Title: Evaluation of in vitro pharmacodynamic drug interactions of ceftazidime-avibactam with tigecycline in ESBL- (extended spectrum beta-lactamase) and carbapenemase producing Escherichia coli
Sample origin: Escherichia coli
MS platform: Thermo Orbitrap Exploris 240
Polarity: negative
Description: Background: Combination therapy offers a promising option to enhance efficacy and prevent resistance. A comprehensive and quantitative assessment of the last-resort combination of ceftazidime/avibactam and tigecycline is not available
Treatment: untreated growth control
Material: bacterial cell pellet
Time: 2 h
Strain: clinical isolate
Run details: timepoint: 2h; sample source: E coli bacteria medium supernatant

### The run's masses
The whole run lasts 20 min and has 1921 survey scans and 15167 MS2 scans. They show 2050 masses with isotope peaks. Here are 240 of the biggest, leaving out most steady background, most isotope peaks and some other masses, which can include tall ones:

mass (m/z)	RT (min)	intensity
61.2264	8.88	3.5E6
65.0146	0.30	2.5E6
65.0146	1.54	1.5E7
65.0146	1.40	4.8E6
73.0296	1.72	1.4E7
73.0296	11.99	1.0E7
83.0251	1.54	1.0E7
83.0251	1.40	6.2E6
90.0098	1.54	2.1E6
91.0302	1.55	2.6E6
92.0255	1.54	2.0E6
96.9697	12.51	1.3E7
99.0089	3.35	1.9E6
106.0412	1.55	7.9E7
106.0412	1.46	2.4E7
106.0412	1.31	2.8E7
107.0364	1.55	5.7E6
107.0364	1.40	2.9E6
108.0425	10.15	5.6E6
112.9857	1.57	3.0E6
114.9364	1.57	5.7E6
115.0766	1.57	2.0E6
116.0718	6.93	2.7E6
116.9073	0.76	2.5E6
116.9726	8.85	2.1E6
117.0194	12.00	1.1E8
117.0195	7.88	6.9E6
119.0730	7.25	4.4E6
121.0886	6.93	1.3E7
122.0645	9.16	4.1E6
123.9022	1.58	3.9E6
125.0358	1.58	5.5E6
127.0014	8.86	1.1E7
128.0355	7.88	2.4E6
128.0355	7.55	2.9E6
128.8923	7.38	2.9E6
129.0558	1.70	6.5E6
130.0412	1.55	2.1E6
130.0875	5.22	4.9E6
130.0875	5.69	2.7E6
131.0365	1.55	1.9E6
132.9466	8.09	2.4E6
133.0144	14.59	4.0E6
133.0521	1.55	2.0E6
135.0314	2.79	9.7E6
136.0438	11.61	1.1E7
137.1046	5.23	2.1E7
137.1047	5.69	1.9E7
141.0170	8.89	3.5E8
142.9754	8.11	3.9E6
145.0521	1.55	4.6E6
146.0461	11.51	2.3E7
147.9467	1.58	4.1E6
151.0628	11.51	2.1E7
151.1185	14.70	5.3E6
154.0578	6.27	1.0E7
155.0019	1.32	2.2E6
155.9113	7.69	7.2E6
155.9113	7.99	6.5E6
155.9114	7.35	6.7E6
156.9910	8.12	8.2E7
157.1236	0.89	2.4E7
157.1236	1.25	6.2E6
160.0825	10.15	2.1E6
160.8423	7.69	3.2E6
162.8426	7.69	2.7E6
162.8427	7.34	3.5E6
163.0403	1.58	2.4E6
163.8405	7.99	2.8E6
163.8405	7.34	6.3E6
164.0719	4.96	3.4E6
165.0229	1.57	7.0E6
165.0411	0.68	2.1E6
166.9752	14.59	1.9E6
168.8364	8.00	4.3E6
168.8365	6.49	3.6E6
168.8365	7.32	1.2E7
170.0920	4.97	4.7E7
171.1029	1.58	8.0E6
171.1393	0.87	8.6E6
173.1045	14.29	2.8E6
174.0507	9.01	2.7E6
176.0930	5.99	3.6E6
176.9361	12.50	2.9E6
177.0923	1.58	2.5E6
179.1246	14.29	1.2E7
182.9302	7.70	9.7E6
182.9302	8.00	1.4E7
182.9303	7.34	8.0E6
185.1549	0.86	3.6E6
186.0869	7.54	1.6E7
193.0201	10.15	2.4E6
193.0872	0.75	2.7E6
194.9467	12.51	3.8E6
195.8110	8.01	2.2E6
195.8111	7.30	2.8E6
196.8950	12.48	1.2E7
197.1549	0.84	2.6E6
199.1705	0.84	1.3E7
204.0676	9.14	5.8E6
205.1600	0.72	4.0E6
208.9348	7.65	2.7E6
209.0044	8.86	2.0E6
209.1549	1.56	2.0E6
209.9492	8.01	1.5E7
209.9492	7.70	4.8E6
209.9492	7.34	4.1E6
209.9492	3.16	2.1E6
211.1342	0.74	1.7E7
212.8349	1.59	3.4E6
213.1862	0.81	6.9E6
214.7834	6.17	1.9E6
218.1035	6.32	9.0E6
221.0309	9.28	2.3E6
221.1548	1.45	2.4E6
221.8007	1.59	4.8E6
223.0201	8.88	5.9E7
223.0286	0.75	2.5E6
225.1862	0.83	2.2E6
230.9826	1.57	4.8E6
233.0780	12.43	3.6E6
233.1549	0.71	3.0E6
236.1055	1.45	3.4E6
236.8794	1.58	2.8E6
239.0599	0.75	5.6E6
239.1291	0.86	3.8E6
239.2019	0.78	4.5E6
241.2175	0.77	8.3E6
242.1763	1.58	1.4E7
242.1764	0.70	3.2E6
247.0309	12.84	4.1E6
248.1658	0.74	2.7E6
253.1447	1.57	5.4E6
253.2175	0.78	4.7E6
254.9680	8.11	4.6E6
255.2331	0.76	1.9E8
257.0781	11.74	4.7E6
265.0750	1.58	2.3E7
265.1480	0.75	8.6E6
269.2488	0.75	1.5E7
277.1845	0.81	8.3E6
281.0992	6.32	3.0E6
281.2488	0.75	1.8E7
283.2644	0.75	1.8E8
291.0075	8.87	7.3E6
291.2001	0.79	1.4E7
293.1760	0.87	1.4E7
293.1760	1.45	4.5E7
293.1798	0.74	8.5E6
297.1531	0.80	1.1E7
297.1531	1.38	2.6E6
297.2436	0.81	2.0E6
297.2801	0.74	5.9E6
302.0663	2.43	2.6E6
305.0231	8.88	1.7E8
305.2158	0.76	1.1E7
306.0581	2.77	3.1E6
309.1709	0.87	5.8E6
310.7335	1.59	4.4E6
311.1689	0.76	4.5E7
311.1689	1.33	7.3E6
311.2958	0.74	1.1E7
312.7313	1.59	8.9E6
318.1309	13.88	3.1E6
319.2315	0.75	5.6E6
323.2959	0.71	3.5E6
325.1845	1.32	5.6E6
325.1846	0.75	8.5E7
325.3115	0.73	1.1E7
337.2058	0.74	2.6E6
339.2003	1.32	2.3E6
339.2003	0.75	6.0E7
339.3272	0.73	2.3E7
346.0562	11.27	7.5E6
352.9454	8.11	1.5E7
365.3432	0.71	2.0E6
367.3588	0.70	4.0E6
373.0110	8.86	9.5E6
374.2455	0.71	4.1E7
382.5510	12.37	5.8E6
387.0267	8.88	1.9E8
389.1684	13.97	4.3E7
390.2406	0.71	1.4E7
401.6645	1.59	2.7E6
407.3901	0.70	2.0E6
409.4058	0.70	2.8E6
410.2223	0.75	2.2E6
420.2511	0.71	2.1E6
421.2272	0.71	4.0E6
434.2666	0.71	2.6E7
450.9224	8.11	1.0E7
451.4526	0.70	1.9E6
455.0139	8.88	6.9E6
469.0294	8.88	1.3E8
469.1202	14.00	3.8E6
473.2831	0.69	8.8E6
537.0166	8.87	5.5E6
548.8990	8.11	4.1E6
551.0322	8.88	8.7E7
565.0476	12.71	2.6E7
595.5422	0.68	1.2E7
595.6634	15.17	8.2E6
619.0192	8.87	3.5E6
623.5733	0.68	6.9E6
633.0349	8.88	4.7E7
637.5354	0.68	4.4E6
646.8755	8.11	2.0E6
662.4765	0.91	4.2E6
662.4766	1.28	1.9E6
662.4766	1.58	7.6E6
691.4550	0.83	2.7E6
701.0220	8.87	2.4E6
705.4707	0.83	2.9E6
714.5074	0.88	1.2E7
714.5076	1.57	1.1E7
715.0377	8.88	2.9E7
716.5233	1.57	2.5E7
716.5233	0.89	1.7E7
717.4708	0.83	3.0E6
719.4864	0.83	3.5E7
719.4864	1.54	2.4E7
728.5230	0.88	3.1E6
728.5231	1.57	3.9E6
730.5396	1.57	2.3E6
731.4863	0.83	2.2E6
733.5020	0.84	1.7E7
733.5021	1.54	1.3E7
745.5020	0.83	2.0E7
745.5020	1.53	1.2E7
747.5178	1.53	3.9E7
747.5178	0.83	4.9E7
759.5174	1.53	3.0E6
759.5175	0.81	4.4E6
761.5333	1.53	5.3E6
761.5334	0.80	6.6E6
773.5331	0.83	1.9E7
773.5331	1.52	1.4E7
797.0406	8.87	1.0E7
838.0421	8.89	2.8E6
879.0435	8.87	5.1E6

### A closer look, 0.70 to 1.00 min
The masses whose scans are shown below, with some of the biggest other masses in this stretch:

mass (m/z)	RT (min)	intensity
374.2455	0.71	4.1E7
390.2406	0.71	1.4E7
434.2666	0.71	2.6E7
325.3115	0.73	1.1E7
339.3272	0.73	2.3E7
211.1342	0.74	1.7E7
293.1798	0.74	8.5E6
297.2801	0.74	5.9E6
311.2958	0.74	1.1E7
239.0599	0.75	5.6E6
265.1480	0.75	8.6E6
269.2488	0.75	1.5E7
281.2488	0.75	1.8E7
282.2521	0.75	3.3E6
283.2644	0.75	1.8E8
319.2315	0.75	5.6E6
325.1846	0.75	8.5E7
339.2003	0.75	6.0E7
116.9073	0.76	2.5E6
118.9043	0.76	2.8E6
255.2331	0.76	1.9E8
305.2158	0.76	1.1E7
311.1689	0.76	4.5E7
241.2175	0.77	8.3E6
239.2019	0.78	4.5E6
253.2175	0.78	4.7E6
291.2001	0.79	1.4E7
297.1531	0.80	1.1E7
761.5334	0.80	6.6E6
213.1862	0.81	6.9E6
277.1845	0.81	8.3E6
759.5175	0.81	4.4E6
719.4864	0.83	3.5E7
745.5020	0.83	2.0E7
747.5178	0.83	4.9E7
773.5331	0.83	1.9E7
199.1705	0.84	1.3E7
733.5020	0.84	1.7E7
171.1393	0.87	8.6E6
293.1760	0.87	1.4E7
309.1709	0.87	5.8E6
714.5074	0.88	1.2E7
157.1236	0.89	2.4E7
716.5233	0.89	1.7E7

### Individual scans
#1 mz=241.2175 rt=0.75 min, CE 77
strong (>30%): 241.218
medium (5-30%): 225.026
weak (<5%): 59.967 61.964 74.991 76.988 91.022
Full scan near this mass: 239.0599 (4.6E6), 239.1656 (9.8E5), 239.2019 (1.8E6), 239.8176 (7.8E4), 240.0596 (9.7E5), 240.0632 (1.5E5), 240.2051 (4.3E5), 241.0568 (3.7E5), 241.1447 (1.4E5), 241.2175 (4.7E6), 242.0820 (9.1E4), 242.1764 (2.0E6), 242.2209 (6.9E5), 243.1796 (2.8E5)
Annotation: Best ion formula, uncertain: C15H29O2-.

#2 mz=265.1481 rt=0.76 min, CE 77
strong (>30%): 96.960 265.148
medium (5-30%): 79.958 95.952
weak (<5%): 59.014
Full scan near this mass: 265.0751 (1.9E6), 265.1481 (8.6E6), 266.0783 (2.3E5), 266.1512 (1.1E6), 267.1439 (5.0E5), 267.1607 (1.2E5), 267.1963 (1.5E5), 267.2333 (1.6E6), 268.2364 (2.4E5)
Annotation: [M-H]- of C12H26O4S: Dodecyl sulfate, CCCCCCCCCCCCOS(=O)(=O)O, or an isomer much like it. (p = 0.91). Class: Organic sulfuric acids and derivatives.
Assigned peaks: 59.014 = C2H3O2- | 96.960 = HO4S- | 265.148 = precursor

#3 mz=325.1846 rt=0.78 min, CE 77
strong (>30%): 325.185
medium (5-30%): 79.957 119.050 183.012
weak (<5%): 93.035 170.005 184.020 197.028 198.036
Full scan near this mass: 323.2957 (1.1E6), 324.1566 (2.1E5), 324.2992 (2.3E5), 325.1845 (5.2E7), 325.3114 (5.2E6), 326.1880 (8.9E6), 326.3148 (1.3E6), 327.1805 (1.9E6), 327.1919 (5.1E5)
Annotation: Likely formula C18H30O3S ([M-H]-, ion C18H29O3S-). (p = 0.99).
Ranked candidates for C18H30O3S [M-H]-: 4-dodecan-3-ylbenzenesulfonic acid, CCCCCCCCCC(CC)c1ccc(S(=O)(=O)O)cc1 (0.14) | 2-dodecan-3-ylbenzenesulfonic acid, CCCCCCCCCC(CC)c1ccccc1S(=O)(=O)O (0.05) | 4-dodecan-2-ylbenzenesulfonic acid, CCCCCCCCCCC(C)c1ccc(S(=O)(=O)O)cc1 (0.05) | none of these (0.76)
Assigned peaks: 93.035 = C6H5O- | 119.050 = C8H7O- | 183.012 = C8H7O3S- | 184.020 = C8H8O3S-• | 197.028 = C9H9O3S- | 325.185 = precursor

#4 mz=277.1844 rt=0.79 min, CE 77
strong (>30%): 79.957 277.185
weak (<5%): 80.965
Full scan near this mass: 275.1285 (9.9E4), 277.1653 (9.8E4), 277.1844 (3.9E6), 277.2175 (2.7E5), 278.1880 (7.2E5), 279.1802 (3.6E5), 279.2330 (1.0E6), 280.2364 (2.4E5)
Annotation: Likely formula C14H30O3S ([M-H]-, ion C14H29O3S-). (p = 0.98). Class: Organic sulfonic acids and derivatives.
Ranked candidates for C14H30O3S [M-H]-: tetradecane-1-sulfonic acid, CCCCCCCCCCCCCCS(=O)(=O)O (0.46) | tetradecane-6-sulfonic acid, CCCCCCCCC(CCCCC)S(=O)(=O)O (0.03) | tetradecane-5-sulfonic acid, CCCCCCCCCC(CCCC)S(=O)(=O)O (0.03) | none of these (0.48)

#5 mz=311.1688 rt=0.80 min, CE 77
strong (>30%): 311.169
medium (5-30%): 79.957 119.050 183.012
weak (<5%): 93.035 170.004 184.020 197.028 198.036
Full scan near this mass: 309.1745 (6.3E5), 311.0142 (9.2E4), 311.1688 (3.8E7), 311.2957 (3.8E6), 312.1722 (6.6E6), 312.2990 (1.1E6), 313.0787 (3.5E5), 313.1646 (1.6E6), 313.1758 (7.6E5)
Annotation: Likely formula C17H28O3S ([M-H]-, ion C17H27O3S-). (p = 1.00). Class: Benzene and substituted derivatives.
Ranked candidates for C17H28O3S [M-H]-: 4-undecan-3-ylbenzenesulfonic acid, CCCCCCCCC(CC)c1ccc(S(=O)(=O)O)cc1 (0.14) | 4-undecan-2-ylbenzenesulfonic acid, CCCCCCCCCC(C)c1ccc(S(=O)(=O)O)cc1 (0.08) | none of these (0.78)
Assigned peaks: 119.050 = C8H7O- | 183.012 = C8H7O3S- | 184.020 = C8H8O3S-• | 197.028 = C9H9O3S- | 311.169 = precursor

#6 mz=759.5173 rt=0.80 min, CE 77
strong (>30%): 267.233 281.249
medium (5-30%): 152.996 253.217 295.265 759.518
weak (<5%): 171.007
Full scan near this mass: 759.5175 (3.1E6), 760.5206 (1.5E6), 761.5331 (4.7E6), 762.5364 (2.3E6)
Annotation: Level 3: PG 17:1_18:1 | C41H77O10P | [M-H]-.
Assigned peaks: 152.996 = C3H6O5P- | 171.007 = C3H8O6P- | 253.217 = C16H29O2- | 267.233 = C17H31O2- | 281.249 = C18H33O2- | 295.265 = C19H35O2- | 759.518 = precursor

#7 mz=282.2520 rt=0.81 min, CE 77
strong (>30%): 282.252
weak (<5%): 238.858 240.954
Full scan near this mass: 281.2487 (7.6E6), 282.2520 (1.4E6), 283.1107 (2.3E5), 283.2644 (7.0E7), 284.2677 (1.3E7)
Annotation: Composition C18H33O2-; not identified further. The selected precursor is its M+1 isotope peak.

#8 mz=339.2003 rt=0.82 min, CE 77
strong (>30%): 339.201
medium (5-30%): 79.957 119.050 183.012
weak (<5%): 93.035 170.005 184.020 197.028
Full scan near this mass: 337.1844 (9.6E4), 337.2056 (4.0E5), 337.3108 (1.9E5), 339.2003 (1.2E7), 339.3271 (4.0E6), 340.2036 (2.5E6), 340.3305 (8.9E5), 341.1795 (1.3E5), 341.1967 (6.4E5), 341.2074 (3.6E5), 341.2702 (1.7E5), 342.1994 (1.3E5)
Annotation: Probably not a sample metabolite as such: calcium adduct ion, CaC13H35N2O3S-. (p = 0.50)

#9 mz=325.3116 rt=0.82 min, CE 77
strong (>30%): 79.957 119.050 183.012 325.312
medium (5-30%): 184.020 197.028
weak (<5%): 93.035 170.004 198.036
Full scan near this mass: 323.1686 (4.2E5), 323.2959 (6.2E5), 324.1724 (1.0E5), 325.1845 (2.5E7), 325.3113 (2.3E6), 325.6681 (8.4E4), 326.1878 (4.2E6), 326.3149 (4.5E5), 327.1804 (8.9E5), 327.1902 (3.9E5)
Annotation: Best ion formula, uncertain: C21H41O2-. The spectrum may be mixed.

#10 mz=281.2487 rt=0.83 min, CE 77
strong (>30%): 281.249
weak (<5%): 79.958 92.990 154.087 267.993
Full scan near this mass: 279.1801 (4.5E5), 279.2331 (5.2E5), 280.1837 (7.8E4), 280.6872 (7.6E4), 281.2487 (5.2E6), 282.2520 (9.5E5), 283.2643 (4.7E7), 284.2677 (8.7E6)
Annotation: Composition C18H33O2-; not identified further. Possibly formed in the source.

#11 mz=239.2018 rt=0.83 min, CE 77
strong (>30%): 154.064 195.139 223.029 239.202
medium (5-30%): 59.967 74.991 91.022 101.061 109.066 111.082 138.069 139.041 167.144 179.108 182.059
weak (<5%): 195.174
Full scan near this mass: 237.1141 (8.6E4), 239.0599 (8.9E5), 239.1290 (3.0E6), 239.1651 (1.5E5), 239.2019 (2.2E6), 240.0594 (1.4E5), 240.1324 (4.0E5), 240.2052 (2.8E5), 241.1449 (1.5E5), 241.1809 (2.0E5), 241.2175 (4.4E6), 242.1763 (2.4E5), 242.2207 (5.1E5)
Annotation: Composition C15H27O2-; not identified further. The spectrum may be mixed.

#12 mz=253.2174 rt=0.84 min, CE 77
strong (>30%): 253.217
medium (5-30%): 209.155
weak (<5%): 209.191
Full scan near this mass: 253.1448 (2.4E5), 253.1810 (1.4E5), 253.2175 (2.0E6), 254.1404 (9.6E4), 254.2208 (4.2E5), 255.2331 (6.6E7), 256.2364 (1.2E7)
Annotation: Comes out with scan 6, which has this ion among its fragments, so it may be a piece formed before the scan. From this scan alone: Likely formula C16H30O2 ([M-H]-, ion C16H29O2-). This scan alone may not settle the call. (p = 0.73).
Assigned peaks: 209.155 = C13H21O2- (C3H8 lost) | 209.191 = C14H25O- (C2H4O lost) | 253.217 = precursor

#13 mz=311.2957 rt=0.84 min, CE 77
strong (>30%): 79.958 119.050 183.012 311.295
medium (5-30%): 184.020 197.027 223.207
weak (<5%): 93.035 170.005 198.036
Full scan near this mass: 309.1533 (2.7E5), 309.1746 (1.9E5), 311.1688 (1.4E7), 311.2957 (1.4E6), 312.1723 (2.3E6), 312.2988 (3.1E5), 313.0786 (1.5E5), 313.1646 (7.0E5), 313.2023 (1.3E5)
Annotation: Likely formula C20H40O2 ([M-H]-, ion C20H39O2-). The spectrum may be mixed.

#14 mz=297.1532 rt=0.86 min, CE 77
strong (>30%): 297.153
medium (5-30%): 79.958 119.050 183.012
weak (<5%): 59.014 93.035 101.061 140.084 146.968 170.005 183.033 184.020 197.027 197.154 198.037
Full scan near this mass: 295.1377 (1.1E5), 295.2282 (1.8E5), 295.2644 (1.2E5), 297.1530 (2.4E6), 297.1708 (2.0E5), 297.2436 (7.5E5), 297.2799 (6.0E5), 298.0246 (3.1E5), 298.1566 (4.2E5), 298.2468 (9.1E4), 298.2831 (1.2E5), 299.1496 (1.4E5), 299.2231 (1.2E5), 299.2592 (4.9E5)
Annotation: [M-H]- of C16H26O3S; a weak lead is 4-decan-3-ylbenzenesulfonic acid, CCCCCCCC(CC)c1ccc(S(=O)(=O)O)cc1 or something close to it. (p = 0.51).
Ranked candidates for C16H26O3S [M-H]-: 4-decan-3-ylbenzenesulfonic acid, CCCCCCCC(CC)c1ccc(S(=O)(=O)O)cc1 (0.26) | 4-decan-5-ylbenzenesulfonic acid, CCCCCC(CCCC)c1ccc(S(=O)(=O)O)cc1 (0.13) | C10-LAS, CCCCCCC(CCC)c1ccc(S(=O)(=O)O)cc1 (0.10) | 4-decan-2-ylbenzenesulfonic acid, CCCCCCCCC(C)c1ccc(S(=O)(=O)O)cc1 (0.09) | none of these (0.42)
Assigned peaks: 59.014 = C2H3O2- | 93.035 = C6H5O- | 119.050 = C8H7O- | 183.012 = C8H7O3S- | 184.020 = C8H8O3S-• | 197.027 = C9H9O3S- | 297.153 = precursor

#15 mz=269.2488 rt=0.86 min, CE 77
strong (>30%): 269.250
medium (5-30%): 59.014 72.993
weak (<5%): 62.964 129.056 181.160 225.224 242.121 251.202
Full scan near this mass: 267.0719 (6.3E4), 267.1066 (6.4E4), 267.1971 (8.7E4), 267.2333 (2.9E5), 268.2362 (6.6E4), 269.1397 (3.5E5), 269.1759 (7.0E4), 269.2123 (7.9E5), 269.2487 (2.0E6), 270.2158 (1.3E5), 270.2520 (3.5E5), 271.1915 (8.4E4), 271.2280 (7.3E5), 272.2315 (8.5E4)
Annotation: Composition C17H33O2-; not identified further. Possibly formed in the source.

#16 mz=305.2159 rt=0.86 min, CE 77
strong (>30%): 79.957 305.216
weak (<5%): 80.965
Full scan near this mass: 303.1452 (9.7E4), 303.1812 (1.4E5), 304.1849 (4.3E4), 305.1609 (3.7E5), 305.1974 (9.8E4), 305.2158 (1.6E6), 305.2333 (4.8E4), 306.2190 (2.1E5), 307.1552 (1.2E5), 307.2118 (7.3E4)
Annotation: [M-H]- of C16H34O3S; probably 1-Hexadecanesulfonic acid, CCCCCCCCCCCCCCCCS(=O)(=O)O or a near isomer. (p = 0.80) Class: Organic sulfonic acids and derivatives.

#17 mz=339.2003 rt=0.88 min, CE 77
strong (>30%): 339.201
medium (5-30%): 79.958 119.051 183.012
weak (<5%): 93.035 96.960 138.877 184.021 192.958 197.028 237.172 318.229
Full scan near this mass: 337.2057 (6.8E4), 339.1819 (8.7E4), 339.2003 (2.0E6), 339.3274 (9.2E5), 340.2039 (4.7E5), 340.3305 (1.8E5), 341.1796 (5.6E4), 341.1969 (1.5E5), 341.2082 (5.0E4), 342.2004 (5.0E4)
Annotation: Probably not a sample metabolite as such: calcium adduct ion, CaC13H35N2O3S-. (p = 0.50)

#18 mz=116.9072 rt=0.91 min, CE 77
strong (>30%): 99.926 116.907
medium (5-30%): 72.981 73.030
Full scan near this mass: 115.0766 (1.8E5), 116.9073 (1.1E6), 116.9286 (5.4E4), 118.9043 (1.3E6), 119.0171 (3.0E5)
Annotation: Best ion formula, uncertain: CCl3-.

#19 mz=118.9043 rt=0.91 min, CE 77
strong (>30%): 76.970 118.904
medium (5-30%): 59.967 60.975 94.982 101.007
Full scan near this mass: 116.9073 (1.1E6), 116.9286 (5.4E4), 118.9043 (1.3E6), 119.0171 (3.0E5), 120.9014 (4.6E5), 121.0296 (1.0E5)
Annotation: Likely inorganic or metal-containing ion. (p = 0.80)

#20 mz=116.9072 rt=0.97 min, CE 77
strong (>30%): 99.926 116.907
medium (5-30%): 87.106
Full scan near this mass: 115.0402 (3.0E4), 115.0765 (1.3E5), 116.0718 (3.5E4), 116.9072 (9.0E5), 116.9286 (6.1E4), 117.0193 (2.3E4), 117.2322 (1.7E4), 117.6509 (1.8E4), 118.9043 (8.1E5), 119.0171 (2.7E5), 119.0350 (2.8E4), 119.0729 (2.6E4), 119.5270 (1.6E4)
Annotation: Composition CCl3-; not identified further. This scan alone may not settle the call.

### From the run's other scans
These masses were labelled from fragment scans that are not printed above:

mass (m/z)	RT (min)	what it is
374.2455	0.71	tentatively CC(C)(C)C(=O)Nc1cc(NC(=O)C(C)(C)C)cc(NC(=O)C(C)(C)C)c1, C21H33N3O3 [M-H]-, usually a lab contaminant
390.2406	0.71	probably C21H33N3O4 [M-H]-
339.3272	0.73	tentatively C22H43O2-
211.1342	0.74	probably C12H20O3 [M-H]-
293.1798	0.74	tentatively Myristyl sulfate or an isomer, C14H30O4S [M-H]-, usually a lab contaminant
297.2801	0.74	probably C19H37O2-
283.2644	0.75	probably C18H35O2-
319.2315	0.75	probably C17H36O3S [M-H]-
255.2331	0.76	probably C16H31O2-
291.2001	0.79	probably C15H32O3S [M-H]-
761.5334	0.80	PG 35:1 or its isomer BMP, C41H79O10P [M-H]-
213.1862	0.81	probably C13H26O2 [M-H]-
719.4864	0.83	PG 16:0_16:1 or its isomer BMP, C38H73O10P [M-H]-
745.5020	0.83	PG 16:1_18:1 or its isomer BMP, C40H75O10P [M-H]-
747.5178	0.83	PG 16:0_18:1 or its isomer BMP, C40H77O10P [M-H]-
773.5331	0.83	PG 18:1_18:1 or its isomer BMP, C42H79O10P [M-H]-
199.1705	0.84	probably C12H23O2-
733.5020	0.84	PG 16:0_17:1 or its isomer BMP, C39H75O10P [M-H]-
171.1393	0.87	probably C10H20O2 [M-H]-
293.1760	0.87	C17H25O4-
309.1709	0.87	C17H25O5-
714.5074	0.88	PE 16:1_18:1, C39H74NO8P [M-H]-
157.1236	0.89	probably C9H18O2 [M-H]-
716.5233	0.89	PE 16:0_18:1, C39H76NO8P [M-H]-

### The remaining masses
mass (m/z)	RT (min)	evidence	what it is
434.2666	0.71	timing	probably [M+CH3COO]- of the molecule that gives 374.2455 (C21H33N3O3), usually a lab contaminant
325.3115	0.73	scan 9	tentatively C21H41O2- (the spectrum may be mixed)
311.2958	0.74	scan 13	probably C20H40O2 [M-H]- (the spectrum may be mixed)
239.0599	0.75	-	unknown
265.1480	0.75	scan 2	Dodecyl sulfate or an isomer, C12H26O4S [M-H]-, usually a lab contaminant
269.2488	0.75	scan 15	probably C17H33O2-
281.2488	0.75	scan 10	probably C18H33O2-
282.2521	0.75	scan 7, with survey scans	probably an isotope peak of 281.2488
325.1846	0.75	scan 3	probably C18H30O3S [M-H]-
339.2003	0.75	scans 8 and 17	probably a calcium adduct ion
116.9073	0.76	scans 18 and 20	tentatively CCl3-
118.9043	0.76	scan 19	probably an inorganic or metal-containing ion
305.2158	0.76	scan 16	likely 1-Hexadecanesulfonic acid or an isomer, C16H34O3S [M-H]-, usually a lab contaminant
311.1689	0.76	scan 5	probably C17H28O3S [M-H]-
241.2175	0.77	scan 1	tentatively C15H29O2-
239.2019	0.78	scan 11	probably C15H27O2- (the spectrum may be mixed)
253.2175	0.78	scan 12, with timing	C16H29O2-, probably an in-source fragment of the molecule that gives 759.5175 (PG 17:1_18:1 or its isomer BMP)
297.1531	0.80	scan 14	tentatively 4-decan-3-ylbenzenesulfonic acid or an isomer, C16H26O3S [M-H]-, usually a lab contaminant
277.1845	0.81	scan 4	probably C14H30O3S [M-H]-
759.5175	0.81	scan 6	PG 17:1_18:1 or its isomer BMP, C41H77O10P [M-H]-

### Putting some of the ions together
- At 0.71 min, 2 masses probably come from one molecule, tentatively CC(C)(C)C(=O)Nc1cc(NC(=O)C(C)(C)C)cc(NC(=O)C(C)(C)C)c1 (C21H33N3O3), usually a lab contaminant: 374.2455 [M-H]- and 434.2666 [M+CH3COO]-.
- At 0.81 min, 2 masses probably come from one molecule, PG 17:1_18:1 or its isomer BMP (C41H77O10P): 759.5175 [M-H]- and 253.2175 fragment.